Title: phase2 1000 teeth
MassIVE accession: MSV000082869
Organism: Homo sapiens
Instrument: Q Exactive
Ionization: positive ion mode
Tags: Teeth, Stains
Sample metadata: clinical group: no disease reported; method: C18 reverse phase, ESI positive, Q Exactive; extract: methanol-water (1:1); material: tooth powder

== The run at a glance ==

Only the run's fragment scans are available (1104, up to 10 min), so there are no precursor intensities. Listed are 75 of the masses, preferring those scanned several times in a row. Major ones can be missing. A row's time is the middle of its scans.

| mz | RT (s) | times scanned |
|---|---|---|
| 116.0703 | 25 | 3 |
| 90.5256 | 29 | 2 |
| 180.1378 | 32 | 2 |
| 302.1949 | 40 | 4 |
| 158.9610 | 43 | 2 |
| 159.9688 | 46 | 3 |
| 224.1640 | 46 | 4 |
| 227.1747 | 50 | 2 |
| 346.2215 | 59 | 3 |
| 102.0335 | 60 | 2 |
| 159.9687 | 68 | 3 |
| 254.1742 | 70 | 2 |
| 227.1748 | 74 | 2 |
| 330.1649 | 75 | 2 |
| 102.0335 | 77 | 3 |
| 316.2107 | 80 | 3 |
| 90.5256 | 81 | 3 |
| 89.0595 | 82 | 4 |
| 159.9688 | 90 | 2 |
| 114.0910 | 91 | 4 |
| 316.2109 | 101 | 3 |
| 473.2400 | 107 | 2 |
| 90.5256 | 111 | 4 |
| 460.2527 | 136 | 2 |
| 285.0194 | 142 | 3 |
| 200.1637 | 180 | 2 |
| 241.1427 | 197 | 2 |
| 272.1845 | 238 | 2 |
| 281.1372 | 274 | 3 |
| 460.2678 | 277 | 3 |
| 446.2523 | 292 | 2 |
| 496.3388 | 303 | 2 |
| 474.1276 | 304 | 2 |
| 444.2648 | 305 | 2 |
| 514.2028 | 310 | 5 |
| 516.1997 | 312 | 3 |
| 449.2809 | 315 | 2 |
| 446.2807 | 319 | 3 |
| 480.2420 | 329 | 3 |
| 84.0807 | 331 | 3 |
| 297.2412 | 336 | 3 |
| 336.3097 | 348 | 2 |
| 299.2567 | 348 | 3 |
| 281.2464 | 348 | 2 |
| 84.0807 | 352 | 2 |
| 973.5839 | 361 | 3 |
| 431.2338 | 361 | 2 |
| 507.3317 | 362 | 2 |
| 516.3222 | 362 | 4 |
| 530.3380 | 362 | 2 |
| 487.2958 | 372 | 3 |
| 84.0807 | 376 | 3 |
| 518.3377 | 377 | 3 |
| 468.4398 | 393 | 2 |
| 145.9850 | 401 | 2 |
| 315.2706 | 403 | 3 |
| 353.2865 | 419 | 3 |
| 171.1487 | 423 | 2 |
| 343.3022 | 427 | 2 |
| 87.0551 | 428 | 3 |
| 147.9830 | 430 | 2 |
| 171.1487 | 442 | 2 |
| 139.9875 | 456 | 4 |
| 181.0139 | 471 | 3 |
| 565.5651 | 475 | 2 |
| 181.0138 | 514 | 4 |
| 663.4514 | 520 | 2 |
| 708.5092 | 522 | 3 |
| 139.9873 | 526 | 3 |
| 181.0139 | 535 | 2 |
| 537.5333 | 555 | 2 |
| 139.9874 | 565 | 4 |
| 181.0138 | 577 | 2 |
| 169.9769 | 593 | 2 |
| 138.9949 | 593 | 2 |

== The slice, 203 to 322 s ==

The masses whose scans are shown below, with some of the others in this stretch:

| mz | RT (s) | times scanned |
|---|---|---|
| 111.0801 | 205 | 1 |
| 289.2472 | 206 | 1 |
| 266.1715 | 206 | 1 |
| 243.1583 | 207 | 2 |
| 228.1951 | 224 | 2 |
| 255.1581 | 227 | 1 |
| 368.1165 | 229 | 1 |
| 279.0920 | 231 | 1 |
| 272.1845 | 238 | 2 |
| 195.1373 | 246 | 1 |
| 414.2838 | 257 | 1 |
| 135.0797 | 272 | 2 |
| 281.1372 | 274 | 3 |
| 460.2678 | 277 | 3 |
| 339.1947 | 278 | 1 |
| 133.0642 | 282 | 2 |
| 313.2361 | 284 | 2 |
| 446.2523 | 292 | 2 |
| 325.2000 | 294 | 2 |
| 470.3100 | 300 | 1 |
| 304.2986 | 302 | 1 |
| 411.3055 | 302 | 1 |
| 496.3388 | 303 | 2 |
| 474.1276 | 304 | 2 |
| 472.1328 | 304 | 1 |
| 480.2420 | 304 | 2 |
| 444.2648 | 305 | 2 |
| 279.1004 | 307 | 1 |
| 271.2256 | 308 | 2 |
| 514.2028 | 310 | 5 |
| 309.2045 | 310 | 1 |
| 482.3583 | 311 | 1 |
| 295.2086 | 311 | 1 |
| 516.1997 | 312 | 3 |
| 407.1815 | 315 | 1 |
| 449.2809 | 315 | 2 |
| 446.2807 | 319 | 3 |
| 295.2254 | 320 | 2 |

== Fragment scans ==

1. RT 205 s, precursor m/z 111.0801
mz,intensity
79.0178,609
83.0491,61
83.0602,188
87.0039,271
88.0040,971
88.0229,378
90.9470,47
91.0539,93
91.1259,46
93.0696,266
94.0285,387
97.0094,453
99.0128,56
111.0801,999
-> The ion is C7H11O+. Possibly formed in the source. Some main peaks are unassigned, so the spectrum may be mixed.

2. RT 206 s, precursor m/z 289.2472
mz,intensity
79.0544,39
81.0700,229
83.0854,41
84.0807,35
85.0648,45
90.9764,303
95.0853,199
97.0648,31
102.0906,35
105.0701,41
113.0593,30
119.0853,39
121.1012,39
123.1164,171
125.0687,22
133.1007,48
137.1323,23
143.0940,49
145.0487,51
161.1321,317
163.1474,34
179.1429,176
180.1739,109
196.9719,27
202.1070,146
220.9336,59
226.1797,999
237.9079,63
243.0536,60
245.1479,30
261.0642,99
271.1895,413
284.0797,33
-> Fragments with one fitting formula: 81.0700 C6H9+.

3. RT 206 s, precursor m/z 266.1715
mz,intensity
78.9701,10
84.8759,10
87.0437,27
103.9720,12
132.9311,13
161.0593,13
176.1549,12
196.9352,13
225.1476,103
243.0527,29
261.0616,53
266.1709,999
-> The ion is C13H25NNaO3+. Another ion of the same compound would help confirm this.

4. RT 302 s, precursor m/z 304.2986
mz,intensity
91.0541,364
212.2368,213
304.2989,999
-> [M]+ of C21H38N: Benzododecinium, CCCCCCCCCCCC[N+](C)(C)Cc1ccccc1, or an isomer much like it. Confidence 0.97.
Peak formulas, by exact mass: 304.2989: C21H38N+ (precursor) | 212.2368: C14H30N+ | 91.0541: C7H7+

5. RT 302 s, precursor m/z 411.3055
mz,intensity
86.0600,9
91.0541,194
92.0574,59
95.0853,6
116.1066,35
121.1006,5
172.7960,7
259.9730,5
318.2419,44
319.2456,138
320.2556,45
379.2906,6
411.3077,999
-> Fragments with one fitting formula: 116.1066 C6H14NO+, 91.0541 C7H7+. Often a marker: 91.0541 (benzyl or tropylium); isomers are possible.

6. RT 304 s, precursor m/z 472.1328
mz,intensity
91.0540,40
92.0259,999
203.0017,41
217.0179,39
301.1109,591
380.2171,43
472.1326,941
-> Formula candidates: C25H27ClNO4S+, score 0.09.

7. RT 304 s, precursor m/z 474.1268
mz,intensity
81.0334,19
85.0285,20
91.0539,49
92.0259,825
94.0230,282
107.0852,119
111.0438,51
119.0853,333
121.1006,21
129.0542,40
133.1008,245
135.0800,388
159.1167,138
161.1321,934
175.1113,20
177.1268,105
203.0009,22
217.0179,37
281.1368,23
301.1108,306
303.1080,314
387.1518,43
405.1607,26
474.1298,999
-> Fragments with one fitting formula: 161.1321 C12H17+, 159.1167 C12H15+, 135.0800 C9H11O+, 133.1008 C10H13+, 119.0853 C9H11+, 111.0438 C6H7O2+, 107.0852 C8H11+, 91.0539 C7H7+.

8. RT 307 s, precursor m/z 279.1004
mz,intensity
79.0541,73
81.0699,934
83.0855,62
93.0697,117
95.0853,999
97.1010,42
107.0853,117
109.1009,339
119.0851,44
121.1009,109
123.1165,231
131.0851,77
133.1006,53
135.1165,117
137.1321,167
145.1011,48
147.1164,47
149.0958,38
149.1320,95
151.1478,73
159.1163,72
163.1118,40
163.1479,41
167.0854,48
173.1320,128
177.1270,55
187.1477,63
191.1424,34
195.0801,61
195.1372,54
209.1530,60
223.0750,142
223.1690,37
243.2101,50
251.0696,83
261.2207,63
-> Ion formula probably C18H15O3+.

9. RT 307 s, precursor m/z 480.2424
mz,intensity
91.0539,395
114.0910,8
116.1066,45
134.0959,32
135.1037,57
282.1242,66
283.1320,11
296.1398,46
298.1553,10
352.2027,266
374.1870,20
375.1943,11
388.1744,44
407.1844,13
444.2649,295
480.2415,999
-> Neutral losses: HCl to 444.2649. Fragments with one fitting formula: 134.0959 C9H12N+, 116.1066 C6H14NO+, 91.0539 C7H7+. Often a marker: 91.0539 (benzyl or tropylium); isomers are possible.

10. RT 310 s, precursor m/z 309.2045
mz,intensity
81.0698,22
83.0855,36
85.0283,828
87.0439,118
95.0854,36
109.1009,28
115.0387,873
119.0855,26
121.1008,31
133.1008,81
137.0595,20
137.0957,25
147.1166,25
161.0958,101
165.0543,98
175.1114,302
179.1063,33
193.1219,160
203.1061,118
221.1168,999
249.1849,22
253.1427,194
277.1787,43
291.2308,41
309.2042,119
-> Likely formula C18H28O4 ([M+H]+, ion C18H29O4+). Confidence 0.84.
Peak formulas, by exact mass: 309.2042: C18H29O4+ (precursor) | 277.1787: C17H25O3+ | 253.1427: C14H21O4+ | 221.1168: C13H17O3+ | 193.1219: C12H17O2+ | 175.1114: C12H15O+ | 165.0543: C9H9O3+ | 161.0958: C11H13O+ | 133.1008: C10H13+ | 115.0387: C5H7O3+ | 87.0439: C4H7O2+ | 85.0283: C4H5O2+

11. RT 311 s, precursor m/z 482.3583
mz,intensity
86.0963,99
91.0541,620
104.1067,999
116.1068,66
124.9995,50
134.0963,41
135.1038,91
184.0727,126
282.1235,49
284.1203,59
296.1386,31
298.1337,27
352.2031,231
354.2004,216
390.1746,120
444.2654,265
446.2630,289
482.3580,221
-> Likely formula C24H52NO6P ([M+H]+, ion C24H53NO6P+). Confidence 0.96. Class: Glycerophospholipids.
Peak formulas, by exact mass: 482.3580: C24H53NO6P+ (precursor) | 184.0727: C5H15NO4P+ | 134.0963: C9H12N+ | 124.9995: C2H6O4P+ | 116.1068: C6H14NO+ | 104.1067: C5H14NO+ | 91.0541: C7H7+ | 86.0963: C5H12N+

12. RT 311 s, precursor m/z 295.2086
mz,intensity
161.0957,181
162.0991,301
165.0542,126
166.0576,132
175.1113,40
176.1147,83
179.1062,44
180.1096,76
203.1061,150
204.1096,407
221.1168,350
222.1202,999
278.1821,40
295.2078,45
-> The ion is C17H28NO3+. What was isolated is the M+1 isotope of that ion.

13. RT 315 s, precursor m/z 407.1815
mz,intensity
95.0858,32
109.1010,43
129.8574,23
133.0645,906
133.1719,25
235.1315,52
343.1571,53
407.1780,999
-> Formula candidates: C23H28NaO5+, score 0.17.

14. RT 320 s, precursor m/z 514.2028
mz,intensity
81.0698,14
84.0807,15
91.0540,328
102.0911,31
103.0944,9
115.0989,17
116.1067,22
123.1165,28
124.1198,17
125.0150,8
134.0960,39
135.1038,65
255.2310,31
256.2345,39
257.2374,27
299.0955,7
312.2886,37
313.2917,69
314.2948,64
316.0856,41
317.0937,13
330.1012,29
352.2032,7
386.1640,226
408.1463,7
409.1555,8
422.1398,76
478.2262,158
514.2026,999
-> The ion is C25H33NNaO9+. Another ion of the same compound would help confirm this.

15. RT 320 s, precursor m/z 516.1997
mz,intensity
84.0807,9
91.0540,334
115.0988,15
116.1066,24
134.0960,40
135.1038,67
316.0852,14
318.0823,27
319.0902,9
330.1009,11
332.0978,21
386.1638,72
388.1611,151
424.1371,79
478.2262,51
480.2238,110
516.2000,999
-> Neutral losses: HCl to 480.2238. Fragments with one fitting formula: 134.0960 C9H12N+, 116.1066 C6H14NO+, 91.0540 C7H7+. Often a marker: 91.0540 (benzyl or tropylium); isomers are possible.

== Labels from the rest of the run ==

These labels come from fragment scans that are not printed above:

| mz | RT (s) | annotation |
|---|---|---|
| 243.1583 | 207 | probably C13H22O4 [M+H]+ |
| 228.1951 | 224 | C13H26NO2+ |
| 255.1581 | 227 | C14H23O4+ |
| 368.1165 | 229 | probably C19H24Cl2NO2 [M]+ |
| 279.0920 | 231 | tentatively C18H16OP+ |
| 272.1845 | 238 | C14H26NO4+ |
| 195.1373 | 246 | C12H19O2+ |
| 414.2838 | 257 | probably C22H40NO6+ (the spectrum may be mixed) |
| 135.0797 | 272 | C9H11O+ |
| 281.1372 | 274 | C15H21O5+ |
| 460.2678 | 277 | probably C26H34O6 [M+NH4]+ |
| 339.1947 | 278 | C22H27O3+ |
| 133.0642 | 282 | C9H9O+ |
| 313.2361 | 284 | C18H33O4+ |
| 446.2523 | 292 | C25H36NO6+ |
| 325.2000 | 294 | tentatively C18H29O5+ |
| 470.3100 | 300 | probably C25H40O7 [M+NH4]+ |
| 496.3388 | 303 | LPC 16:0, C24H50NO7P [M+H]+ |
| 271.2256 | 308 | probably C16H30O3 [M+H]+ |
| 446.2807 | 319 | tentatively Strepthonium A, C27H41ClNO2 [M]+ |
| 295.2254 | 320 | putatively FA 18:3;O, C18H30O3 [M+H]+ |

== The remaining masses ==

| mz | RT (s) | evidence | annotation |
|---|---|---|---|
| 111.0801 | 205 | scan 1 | probably C7H11O+ (the spectrum may be mixed) |
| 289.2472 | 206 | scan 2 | no label |
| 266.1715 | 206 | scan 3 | probably C13H25NNaO3+ |
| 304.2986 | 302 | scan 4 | Benzododecinium or an isomer, C21H38N [M]+, usually a lab contaminant |
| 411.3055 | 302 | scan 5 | no label |
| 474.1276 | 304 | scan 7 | no label |
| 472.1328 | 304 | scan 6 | no label |
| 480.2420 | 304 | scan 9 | no label |
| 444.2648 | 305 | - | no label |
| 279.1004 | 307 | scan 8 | tentatively C18H15O3+ |
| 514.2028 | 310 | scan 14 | probably C25H33NNaO9+ |
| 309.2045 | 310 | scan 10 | probably C18H28O4 [M+H]+ |
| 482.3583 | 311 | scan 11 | probably C24H52NO6P [M+H]+ |
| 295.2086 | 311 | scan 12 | perhaps an isotope peak of C17H28NO3+ |
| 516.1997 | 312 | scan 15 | no label |
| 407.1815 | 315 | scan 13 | no label |
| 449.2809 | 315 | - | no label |